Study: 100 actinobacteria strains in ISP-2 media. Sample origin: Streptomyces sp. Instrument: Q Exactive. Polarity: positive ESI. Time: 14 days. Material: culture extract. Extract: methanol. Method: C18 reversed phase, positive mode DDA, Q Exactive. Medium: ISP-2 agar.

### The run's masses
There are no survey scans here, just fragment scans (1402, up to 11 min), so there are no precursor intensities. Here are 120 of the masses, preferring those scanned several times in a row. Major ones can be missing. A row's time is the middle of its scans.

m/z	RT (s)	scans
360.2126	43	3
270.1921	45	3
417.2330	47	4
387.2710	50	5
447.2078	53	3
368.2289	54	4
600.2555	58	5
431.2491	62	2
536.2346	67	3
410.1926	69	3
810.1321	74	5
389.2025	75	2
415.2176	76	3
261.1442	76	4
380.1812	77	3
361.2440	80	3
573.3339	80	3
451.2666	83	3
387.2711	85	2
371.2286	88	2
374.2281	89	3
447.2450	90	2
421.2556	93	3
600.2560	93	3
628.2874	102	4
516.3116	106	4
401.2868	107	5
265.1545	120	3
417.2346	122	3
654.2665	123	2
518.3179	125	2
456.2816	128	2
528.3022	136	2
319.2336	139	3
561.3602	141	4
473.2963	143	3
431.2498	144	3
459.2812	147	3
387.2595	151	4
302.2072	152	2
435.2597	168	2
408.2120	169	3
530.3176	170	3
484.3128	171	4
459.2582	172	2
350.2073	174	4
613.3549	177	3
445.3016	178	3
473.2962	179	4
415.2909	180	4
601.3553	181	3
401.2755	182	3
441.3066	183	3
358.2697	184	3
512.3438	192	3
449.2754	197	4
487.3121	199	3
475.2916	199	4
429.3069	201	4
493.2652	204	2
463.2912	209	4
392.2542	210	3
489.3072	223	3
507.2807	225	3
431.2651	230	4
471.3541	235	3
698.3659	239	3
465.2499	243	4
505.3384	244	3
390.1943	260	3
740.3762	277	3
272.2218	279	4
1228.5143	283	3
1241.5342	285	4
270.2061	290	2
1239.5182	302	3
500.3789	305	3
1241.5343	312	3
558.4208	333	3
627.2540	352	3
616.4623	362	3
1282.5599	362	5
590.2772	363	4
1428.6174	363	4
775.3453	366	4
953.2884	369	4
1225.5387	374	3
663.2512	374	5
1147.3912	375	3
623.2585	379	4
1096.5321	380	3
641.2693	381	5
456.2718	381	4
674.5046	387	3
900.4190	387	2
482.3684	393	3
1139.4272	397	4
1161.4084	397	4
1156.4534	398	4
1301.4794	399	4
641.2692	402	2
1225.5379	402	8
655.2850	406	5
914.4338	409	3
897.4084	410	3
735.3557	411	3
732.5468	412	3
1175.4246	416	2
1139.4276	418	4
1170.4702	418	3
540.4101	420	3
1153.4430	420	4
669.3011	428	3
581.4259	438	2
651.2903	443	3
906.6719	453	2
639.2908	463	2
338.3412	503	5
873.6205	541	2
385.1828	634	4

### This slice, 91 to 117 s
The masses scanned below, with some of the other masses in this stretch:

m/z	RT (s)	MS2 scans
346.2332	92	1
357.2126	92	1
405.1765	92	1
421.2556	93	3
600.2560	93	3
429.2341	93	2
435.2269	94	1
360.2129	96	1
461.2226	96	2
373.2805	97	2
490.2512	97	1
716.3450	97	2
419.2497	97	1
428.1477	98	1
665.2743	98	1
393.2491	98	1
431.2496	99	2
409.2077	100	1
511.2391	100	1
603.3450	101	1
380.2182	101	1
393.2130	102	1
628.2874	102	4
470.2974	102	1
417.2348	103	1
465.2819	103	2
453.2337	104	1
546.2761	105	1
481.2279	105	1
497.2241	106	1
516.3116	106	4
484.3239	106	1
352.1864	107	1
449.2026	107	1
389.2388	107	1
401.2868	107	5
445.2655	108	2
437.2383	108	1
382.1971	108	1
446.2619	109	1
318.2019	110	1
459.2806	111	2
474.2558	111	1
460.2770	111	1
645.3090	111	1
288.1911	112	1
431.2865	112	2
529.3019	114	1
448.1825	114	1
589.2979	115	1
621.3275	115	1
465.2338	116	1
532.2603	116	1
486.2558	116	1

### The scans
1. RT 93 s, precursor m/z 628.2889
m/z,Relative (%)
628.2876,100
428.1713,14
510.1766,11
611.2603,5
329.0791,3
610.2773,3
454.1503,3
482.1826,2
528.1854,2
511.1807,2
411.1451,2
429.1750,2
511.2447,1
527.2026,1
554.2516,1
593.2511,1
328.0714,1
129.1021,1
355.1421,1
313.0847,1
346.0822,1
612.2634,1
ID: Ranked ion formulas (unconfirmed): C32H42N3O10+ 0.16. Losses from the precursor: NH3 to 611.2603, H2O to 610.2773.

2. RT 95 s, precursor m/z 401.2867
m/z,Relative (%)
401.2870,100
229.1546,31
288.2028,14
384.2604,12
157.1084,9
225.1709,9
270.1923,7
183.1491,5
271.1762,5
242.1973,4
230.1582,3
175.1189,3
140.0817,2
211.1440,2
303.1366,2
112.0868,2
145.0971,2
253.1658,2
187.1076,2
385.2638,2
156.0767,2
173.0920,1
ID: Tentatively Leu-Arg-Ile, CCC(C)C(NC(=O)C(CCCN=C(N)N)NC(=O)C(N)CC(C)C)C(=O)O or a related isomer (C18H36N6O4, [M+H]+). Likely class: Polypeptides.
Annotated peaks:
- 112.0868 = C5H10N3+
- 140.0817 = C6H10N3O+
- 145.0971 = C6H13N2O2+
- 156.0767 = C6H10N3O2+
- 157.1084 = C6H13N4O+
- 173.0920 = C7H13N2O3+
- 175.1189 = C6H15N4O2+
- 183.1491 = C10H19N2O+
- 187.1076 = C8H15N2O3+
- 211.1440 = C11H19N2O2+
- 225.1709 = C11H21N4O+
- 229.1546 = C11H21N2O3+
- 242.1973 = C11H24N5O+
- 253.1658 = C12H21N4O2+
- 270.1923 = C12H24N5O2+
- 271.1762 = C12H23N4O3+
- 288.2028 = C12H26N5O3+
- 384.2604 = C18H34N5O4+
- 401.2870 = C18H37N6O4+ precursor

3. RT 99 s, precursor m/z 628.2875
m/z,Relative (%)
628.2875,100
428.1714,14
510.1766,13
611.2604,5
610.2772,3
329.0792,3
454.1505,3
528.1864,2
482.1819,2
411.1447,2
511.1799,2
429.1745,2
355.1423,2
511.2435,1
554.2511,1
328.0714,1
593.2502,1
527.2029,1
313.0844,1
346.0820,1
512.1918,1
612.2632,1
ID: Ranked ion formulas (unconfirmed): C32H42N3O10+ 0.30. Losses from the precursor: NH3 to 611.2604, H2O to 610.2772.

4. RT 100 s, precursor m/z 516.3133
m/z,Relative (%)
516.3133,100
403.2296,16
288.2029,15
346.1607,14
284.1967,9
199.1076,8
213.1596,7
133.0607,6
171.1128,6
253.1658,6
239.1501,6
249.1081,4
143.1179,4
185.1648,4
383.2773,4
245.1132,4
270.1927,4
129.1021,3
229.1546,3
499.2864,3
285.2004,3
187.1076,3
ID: Ion C22H42N7O7+, likely [M+H]+ of C22H41N7O7; structure open. This scan alone may not settle the call.
Annotated peaks:
- 129.1021 = C6H13N2O+
- 133.0607 = C4H9N2O3+
- 143.1179 = C7H15N2O+
- 171.1128 = C8H15N2O2+
- 185.1648 = C10H21N2O+
- 187.1076 = C8H15N2O3+
- 199.1076 = C9H15N2O3+
- 213.1596 = C11H21N2O2+
- 229.1546 = C11H21N2O3+
- 245.1132 = C10H17N2O5+
- 249.1081 = C9H17N2O6+
- 270.1927 = C12H24N5O2+
- 284.1967 = C14H26N3O3+
- 288.2029 = C12H26N5O3+
- 346.1607 = C14H24N3O7+
- 403.2296 = C16H31N6O6+
- 499.2864 = C22H39N6O7+
- 516.3133 = C22H42N7O7+ precursor

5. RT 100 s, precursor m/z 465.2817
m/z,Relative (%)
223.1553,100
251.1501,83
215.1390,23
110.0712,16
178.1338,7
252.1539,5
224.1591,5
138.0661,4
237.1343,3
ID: The ion is C22H37N6O5+.
Annotated peaks:
- 110.0712 = C5H8N3+
- 178.1338 = C10H16N3+
- 215.1390 = C10H19N2O3+
- 251.1501 = C12H19N4O2+

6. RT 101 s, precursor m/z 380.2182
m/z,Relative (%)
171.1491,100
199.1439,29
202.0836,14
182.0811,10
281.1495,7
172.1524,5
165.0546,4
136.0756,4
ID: Tentatively Val-Val-Tyr, CC(C)C(N)C(=O)NC(C(=O)NC(Cc1ccc(O)cc1)C(=O)O)C(C)C or a related isomer (C19H29N3O5, [M+H]+).
Annotated peaks:
- 171.1491 = C9H19N2O+
- 182.0811 = C9H12NO3+
- 199.1439 = C10H19N2O2+
- 281.1495 = C14H21N2O4+

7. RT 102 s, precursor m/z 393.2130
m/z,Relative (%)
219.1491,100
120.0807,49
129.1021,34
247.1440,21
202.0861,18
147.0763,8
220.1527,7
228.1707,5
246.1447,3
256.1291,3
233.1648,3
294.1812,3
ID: Ion C19H29N4O5+, likely [M+H]+ of C19H28N4O5; structure open. Likely class: Polypeptides.
Annotated peaks:
- 120.0807 = C8H10N+
- 129.1021 = C6H13N2O+
- 147.0763 = C5H11N2O3+
- 202.0861 = C12H12NO2+
- 219.1491 = C13H19N2O+
- 228.1707 = C11H22N3O2+
- 247.1440 = C14H19N2O2+

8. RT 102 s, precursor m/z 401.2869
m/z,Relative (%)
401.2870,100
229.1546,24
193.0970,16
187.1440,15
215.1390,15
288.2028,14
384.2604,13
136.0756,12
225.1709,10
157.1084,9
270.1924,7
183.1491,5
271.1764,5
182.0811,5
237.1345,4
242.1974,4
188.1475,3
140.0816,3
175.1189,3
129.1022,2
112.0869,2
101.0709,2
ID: The ion is C18H37N6O4+.
Annotated peaks:
- 101.0709 = C4H9N2O+
- 112.0869 = C5H10N3+
- 129.1022 = C6H13N2O+
- 136.0756 = C8H10NO+
- 140.0816 = C6H10N3O+
- 157.1084 = C6H13N4O+
- 175.1189 = C6H15N4O2+
- 182.0811 = C9H12NO3+
- 183.1491 = C10H19N2O+
- 187.1440 = C9H19N2O2+
- 193.0970 = C10H13N2O2+
- 215.1390 = C10H19N2O3+
- 225.1709 = C11H21N4O+
- 229.1546 = C11H21N2O3+
- 242.1974 = C11H24N5O+
- 270.1924 = C12H24N5O2+
- 271.1764 = C12H23N4O3+
- 288.2028 = C12H26N5O3+
- 384.2604 = C18H34N5O4+
- 401.2870 = C18H37N6O4+ precursor

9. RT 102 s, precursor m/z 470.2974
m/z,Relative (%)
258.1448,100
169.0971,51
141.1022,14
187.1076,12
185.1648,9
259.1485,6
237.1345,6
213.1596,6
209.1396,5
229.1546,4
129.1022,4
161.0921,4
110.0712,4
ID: Best ion formula, uncertain: C22H40N5O6+.
Annotated peaks:
- 141.1022 = C7H13N2O+
- 169.0971 = C8H13N2O2+
- 185.1648 = C10H21N2O+
- 187.1076 = C8H15N2O3+
- 209.1396 = C10H17N4O+
- 213.1596 = C11H21N2O2+
- 229.1546 = C11H21N2O3+
- 258.1448 = C11H20N3O4+

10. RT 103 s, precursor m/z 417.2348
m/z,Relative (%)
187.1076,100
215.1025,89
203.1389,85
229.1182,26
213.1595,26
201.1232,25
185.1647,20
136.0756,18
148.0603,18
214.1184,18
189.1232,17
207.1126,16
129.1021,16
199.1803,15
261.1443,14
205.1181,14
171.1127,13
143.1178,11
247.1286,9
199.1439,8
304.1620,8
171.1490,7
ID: Ion C18H33N4O7+, likely [M+H]+ of C18H32N4O7; structure open.
Annotated peaks:
- 129.1021 = C6H13N2O+
- 136.0756 = C8H10NO+
- 143.1178 = C7H15N2O+
- 148.0603 = C5H10NO4+
- 171.1127 = C8H15N2O2+
- 171.1490 = C9H19N2O+
- 185.1647 = C10H21N2O+
- 187.1076 = C8H15N2O3+
- 189.1232 = C8H17N2O3+
- 199.1439 = C10H19N2O2+
- 199.1803 = C11H23N2O+
- 201.1232 = C9H17N2O3+
- 203.1389 = C9H19N2O3+
- 205.1181 = C8H17N2O4+
- 207.1126 = C11H15N2O2+
- 213.1595 = C11H21N2O2+
- 214.1184 = C9H16N3O3+
- 215.1025 = C9H15N2O4+
- 229.1182 = C10H17N2O4+
- 247.1286 = C10H19N2O5+
- 261.1443 = C11H21N2O5+

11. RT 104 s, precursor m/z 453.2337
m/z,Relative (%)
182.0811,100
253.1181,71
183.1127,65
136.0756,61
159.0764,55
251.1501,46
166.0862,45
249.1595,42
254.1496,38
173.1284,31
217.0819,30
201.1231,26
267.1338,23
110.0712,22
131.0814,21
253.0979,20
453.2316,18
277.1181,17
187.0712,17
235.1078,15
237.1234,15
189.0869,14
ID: Ion C19H34N4NaO7+, likely [M+Na]+ of C19H34N4O7; structure open. This ion alone may not settle the call.
Annotated peaks:
- 110.0712 = C5H8N3+
- 131.0814 = C5H11N2O2+
- 136.0756 = C8H10NO+
- 159.0764 = C6H11N2O3+
- 166.0862 = C9H12NO2+
- 173.1284 = C8H17N2O2+
- 182.0811 = C9H12NO3+
- 183.1127 = C9H15N2O2+
- 187.0712 = C7H11N2O4+
- 189.0869 = C7H13N2O4+
- 201.1231 = C9H17N2O3+
- 217.0819 = C8H13N2O5+
- 235.1078 = C12H15N2O3+
- 237.1234 = C12H17N2O3+
- 249.1595 = C14H21N2O2+
- 253.1181 = C12H17N2O4+
- 254.1496 = C12H20N3O3+
- 267.1338 = C13H19N2O4+
- 453.2316 = C19H34N4NaO7+ precursor

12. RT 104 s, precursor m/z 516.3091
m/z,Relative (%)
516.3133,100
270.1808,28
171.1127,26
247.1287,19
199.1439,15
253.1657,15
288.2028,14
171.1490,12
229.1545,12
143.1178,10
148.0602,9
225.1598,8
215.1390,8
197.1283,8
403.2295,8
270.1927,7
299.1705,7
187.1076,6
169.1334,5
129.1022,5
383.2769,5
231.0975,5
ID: Ranked ion formulas (unconfirmed): C25H46N3O6S+ 0.27.

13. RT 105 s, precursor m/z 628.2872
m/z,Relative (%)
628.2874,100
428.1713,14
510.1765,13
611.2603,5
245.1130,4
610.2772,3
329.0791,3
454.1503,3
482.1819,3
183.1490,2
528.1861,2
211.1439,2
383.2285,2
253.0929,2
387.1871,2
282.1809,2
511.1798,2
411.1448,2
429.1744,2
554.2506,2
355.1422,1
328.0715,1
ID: Ranked ion formulas (unconfirmed): C32H42N3O10+ 0.31. Losses from the precursor: NH3 to 611.2603, H2O to 610.2772.

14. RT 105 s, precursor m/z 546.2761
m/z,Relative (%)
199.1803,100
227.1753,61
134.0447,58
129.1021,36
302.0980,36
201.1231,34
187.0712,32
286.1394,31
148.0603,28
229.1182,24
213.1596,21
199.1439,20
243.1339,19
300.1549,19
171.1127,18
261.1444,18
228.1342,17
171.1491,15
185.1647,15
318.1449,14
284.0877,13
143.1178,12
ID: Ion C23H40N5O10+, likely [M+H]+ of C23H39N5O10; structure open. This scan alone may not settle the call.
Annotated peaks:
- 129.1021 = C6H13N2O+
- 134.0447 = C4H8NO4+
- 143.1178 = C7H15N2O+
- 148.0603 = C5H10NO4+
- 171.1127 = C8H15N2O2+
- 171.1491 = C9H19N2O+
- 185.1647 = C10H21N2O+
- 187.0712 = C7H11N2O4+
- 199.1439 = C10H19N2O2+
- 199.1803 = C11H23N2O+
- 201.1231 = C9H17N2O3+
- 213.1596 = C11H21N2O2+
- 227.1753 = C12H23N2O2+
- 228.1342 = C10H18N3O3+
- 229.1182 = C10H17N2O4+
- 243.1339 = C11H19N2O4+
- 261.1444 = C11H21N2O5+
- 284.0877 = C11H14N3O6+
- 286.1394 = C12H20N3O5+
- 300.1549 = C13H22N3O5+
- 302.0980 = C11H16N3O7+
- 318.1449 = C18H22O5+•

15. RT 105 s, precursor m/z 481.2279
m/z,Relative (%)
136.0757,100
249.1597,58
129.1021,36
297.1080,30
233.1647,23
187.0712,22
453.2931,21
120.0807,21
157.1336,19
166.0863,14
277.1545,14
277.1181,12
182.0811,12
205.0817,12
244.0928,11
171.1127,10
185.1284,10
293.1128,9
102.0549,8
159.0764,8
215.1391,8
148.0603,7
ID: Low-mass fragments fit 159.0764 C6H11N2O3+, 157.1336 C8H17N2O+, 120.0807 C8H10N+, 102.0549 C4H8NO2+. Often a marker: 120.0807 (phenylalanine immonium); isomers are possible.

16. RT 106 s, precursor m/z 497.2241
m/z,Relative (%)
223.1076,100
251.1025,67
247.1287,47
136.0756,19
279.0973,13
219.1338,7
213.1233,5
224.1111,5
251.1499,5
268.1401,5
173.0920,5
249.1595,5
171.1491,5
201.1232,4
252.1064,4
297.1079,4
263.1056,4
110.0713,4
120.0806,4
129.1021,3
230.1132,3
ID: Ion C22H33N4O9+, likely [M+H]+ of C22H32N4O9; structure open. Likely class: Polypeptides.
Annotated peaks:
- 136.0756 = C8H10NO+
- 171.1491 = C9H19N2O+
- 173.0920 = C7H13N2O3+
- 201.1232 = C9H17N2O3+
- 213.1233 = C10H17N2O3+
- 219.1338 = C9H19N2O4+
- 223.1076 = C11H15N2O3+
- 247.1287 = C10H19N2O5+
- 249.1595 = C14H21N2O2+
- 251.1025 = C12H15N2O4+
- 268.1401 = C10H22NO7+
- 279.0973 = C13H15N2O5+
- 297.1079 = C13H17N2O6+

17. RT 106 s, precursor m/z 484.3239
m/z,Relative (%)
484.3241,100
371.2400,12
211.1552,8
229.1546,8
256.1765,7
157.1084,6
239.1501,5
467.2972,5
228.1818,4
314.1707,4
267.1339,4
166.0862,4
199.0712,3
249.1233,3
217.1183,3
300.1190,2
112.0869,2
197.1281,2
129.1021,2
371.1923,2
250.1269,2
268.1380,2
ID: Best ion formula, uncertain: C22H42N7O5+.
Annotated peaks:
- 112.0869 = C5H10N3+
- 129.1021 = C6H13N2O+
- 157.1084 = C6H13N4O+
- 166.0862 = C9H12NO2+
- 197.1281 = C10H17N2O2+
- 199.0712 = C8H11N2O4+
- 211.1552 = C10H19N4O+
- 217.1183 = C9H17N2O4+
- 228.1818 = C10H22N5O+
- 229.1546 = C11H21N2O3+
- 239.1501 = C11H19N4O2+
- 249.1233 = C13H17N2O3+
- 256.1765 = C11H22N5O2+
- 267.1339 = C13H19N2O4+
- 300.1190 = C10H16N6O5+•
- 314.1707 = C14H24N3O5+
- 371.1923 = C14H25N7O5+•
- 371.2400 = C16H31N6O4+
- 467.2972 = C22H39N6O5+
- 484.3241 = C22H42N7O5+ precursor

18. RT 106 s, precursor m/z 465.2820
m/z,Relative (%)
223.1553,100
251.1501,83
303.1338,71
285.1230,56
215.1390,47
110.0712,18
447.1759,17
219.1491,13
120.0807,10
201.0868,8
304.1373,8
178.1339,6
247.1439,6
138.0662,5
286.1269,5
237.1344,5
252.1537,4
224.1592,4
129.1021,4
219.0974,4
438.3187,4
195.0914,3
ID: Ion C22H37N6O5+, likely [M+H]+ of C22H36N6O5; structure open.
Annotated peaks:
- 110.0712 = C5H8N3+
- 120.0807 = C8H10N+
- 129.1021 = C6H13N2O+
- 138.0662 = C6H8N3O+
- 178.1339 = C10H16N3+
- 201.0868 = C8H13N2O4+
- 215.1390 = C10H19N2O3+
- 219.0974 = C8H15N2O5+
- 219.1491 = C13H19N2O+
- 237.1344 = C11H17N4O2+
- 247.1439 = C14H19N2O2+
- 251.1501 = C12H19N4O2+
- 303.1338 = C16H19N2O4+

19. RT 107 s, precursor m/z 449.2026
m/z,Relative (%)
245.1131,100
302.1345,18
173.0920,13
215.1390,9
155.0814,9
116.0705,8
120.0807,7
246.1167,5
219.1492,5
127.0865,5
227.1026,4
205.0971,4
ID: Ion C21H29N4O7+, likely [M+H]+ of C21H28N4O7; structure open.
Annotated peaks:
- 116.0705 = C5H10NO2+
- 120.0807 = C8H10N+
- 127.0865 = C6H11N2O+
- 155.0814 = C7H11N2O2+
- 173.0920 = C7H13N2O3+
- 215.1390 = C10H19N2O3+
- 219.1492 = C13H19N2O+
- 227.1026 = C10H15N2O4+
- 245.1131 = C10H17N2O5+
- 302.1345 = C12H20N3O6+
Candidates for C21H28N4O7 [M+H]+, with the chance of each:
- NC(Cc1ccccc1)C(=O)NCC(=O)N1CCCC1C(=O)NC(CCC(=O)O)C(=O)O (in silico), p=21%
- other, p=79%

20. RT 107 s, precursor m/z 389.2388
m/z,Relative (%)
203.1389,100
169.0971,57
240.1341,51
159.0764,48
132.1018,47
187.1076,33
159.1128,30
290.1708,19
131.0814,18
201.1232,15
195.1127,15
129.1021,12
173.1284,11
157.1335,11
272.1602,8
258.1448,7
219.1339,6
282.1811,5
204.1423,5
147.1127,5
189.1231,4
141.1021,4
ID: Ion C17H33N4O6+, likely [M+H]+ of C17H32N4O6; structure open.
Annotated peaks:
- 129.1021 = C6H13N2O+
- 131.0814 = C5H11N2O2+
- 132.1018 = C6H14NO2+
- 147.1127 = C6H15N2O2+
- 157.1335 = C8H17N2O+
- 159.0764 = C6H11N2O3+
- 159.1128 = C7H15N2O2+
- 169.0971 = C8H13N2O2+
- 173.1284 = C8H17N2O2+
- 187.1076 = C8H15N2O3+
- 189.1231 = C8H17N2O3+
- 195.1127 = C10H15N2O2+
- 201.1232 = C9H17N2O3+
- 203.1389 = C9H19N2O3+
- 219.1339 = C9H19N2O4+
- 240.1341 = C11H18N3O3+
- 258.1448 = C11H20N3O4+
- 272.1602 = C12H22N3O4+
- 282.1811 = C14H24N3O3+
- 290.1708 = C12H24N3O5+
Candidates for C17H32N4O6 [M+H]+, with the chance of each:
- CC(C)CC(NC(=O)C(C)NC(=O)C(CO)NC(=O)C(N)C(C)C)C(=O)O (in silico), p=6%
- CCC(C)C(NC(=O)C(C)NC(=O)C(CO)NC(=O)C(N)C(C)C)C(=O)O (in silico), p=4%
- other, p=90%

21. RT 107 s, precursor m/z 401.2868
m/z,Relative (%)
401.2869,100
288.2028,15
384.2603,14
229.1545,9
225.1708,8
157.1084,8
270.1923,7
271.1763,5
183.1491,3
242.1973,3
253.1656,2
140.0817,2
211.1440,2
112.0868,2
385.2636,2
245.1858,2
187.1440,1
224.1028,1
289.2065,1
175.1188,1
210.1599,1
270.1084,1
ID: Tentatively Leu-Arg-Ile, CCC(C)C(NC(=O)C(CCCN=C(N)N)NC(=O)C(N)CC(C)C)C(=O)O or a related isomer (C18H36N6O4, [M+H]+). Likely class: Polypeptides.
Annotated peaks:
- 112.0868 = C5H10N3+
- 140.0817 = C6H10N3O+
- 157.1084 = C6H13N4O+
- 175.1188 = C6H15N4O2+
- 183.1491 = C10H19N2O+
- 187.1440 = C9H19N2O2+
- 210.1599 = C11H20N3O+
- 211.1440 = C11H19N2O2+
- 225.1708 = C11H21N4O+
- 229.1545 = C11H21N2O3+
- 242.1973 = C11H24N5O+
- 245.1858 = C12H25N2O3+
- 253.1656 = C12H21N4O2+
- 270.1923 = C12H24N5O2+
- 271.1763 = C12H23N4O3+
- 288.2028 = C12H26N5O3+
- 384.2603 = C18H34N5O4+
- 401.2869 = C18H37N6O4+ precursor

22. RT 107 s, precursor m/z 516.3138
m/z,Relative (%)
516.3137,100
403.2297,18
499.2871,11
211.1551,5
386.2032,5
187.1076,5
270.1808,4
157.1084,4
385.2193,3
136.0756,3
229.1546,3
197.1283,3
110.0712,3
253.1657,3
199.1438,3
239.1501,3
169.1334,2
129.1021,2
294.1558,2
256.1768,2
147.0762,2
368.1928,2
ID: Ion C22H42N7O7+, likely [M+H]+ of C22H41N7O7; structure open.
Annotated peaks:
- 110.0712 = C5H8N3+
- 129.1021 = C6H13N2O+
- 136.0756 = C8H10NO+
- 147.0762 = C5H11N2O3+
- 157.1084 = C6H13N4O+
- 169.1334 = C9H17N2O+
- 187.1076 = C8H15N2O3+
- 197.1283 = C10H17N2O2+
- 199.1438 = C10H19N2O2+
- 211.1551 = C10H19N4O+
- 229.1546 = C11H21N2O3+
- 256.1768 = C11H22N5O2+
- 270.1808 = C13H24N3O3+
- 368.1928 = C16H26N5O5+
- 385.2193 = C16H29N6O5+
- 386.2032 = C16H28N5O6+
- 403.2297 = C16H31N6O6+
- 499.2871 = C22H39N6O7+
- 516.3137 = C22H42N7O7+ precursor

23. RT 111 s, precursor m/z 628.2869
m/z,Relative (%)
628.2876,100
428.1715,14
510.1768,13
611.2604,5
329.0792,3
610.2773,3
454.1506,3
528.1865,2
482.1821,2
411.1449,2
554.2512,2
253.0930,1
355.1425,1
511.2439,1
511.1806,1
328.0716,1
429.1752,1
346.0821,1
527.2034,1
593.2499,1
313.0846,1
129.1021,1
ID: Ranked ion formulas (unconfirmed): C32H42N3O10+ 0.59. If right, neutral C32H41N3O10, [M+H]+. Assuming C32H42N3O10+: assigned ions: 611.2604 C32H39N2O10+, 610.2773 C32H40N3O9+, 593.2499 C32H37N2O9+, 554.2512 C29H36N3O8+, 528.1865 C27H30NO10+, 527.2034 C27H31N2O9+, 511.2439 C28H35N2O7+, 510.1768 C27H28NO9+, 482.1821 C26H28NO8+, 454.1506 C24H24NO8+, 428.1715 C23H26NO7+, 411.1449 C23H23O7+, 328.0716 C19H10N3O3+, 253.0930 C9H17O8+, 129.1021 C6H13N2O+. Losses from the precursor: NH3 to 611.2604, H2O to 610.2773.

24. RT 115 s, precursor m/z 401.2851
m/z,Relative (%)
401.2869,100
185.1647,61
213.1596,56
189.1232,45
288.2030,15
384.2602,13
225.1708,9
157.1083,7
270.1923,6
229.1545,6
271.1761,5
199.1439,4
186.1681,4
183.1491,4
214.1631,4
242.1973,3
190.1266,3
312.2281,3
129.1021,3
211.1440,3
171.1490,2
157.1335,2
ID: Tentatively Arg-Ile-Leu, CCC(C)C(NC(=O)C(N)CCCN=C(N)N)C(=O)NC(CC(C)C)C(=O)O or a related isomer (C18H36N6O4, [M+H]+).
Annotated peaks:
- 129.1021 = C6H13N2O+
- 157.1083 = C6H13N4O+
- 183.1491 = C10H19N2O+
- 185.1647 = C10H21N2O+
- 189.1232 = C8H17N2O3+
- 199.1439 = C10H19N2O2+
- 211.1440 = C11H19N2O2+
- 213.1596 = C11H21N2O2+
- 225.1708 = C11H21N4O+
- 229.1545 = C11H21N2O3+
- 242.1973 = C11H24N5O+
- 270.1923 = C12H24N5O2+
- 271.1761 = C12H23N4O3+
- 288.2030 = C12H26N5O3+
- 312.2281 = C16H30N3O3+
- 384.2602 = C18H34N5O4+
- 401.2869 = C18H37N6O4+ precursor

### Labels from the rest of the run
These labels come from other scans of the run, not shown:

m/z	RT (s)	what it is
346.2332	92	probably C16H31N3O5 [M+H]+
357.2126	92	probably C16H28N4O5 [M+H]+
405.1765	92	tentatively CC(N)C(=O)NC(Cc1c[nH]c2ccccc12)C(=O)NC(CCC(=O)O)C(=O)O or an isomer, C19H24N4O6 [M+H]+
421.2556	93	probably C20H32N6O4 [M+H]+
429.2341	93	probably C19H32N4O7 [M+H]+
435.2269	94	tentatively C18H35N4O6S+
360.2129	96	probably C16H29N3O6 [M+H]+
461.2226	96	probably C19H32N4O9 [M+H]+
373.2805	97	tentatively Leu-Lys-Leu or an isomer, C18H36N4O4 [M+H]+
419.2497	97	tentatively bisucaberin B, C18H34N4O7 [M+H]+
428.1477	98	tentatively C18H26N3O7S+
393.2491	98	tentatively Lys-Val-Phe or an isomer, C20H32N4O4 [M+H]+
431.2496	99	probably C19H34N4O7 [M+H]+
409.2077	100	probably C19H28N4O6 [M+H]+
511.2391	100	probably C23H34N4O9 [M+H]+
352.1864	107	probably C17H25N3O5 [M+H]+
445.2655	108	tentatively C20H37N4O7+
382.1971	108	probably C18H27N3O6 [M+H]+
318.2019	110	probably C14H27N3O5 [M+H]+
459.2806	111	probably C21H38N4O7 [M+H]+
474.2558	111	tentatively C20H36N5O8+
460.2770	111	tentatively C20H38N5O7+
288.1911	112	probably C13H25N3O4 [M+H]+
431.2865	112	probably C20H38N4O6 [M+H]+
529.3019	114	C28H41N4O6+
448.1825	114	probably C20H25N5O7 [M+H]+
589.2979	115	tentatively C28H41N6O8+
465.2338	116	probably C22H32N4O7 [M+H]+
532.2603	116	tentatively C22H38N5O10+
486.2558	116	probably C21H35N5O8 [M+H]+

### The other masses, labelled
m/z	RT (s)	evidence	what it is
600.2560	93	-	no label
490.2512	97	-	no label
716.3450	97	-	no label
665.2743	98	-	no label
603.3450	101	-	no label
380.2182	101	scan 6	tentatively Val-Val-Tyr or an isomer, C19H29N3O5 [M+H]+
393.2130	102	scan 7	probably C19H28N4O5 [M+H]+
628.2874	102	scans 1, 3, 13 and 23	no label
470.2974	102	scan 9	tentatively C22H40N5O6+
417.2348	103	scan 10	probably C18H32N4O7 [M+H]+
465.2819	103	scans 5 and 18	probably C22H36N6O5 [M+H]+
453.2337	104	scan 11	probably C19H34N4O7 [M+Na]+
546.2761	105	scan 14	probably C23H39N5O10 [M+H]+
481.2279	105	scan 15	no label
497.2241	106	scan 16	probably C22H32N4O9 [M+H]+
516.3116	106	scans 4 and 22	probably C22H41N7O7 [M+H]+
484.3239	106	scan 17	tentatively C22H42N7O5+
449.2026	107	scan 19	probably C21H28N4O7 [M+H]+
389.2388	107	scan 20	probably C17H32N4O6 [M+H]+
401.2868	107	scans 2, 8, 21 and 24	tentatively Leu-Arg-Ile or an isomer, C18H36N6O4 [M+H]+
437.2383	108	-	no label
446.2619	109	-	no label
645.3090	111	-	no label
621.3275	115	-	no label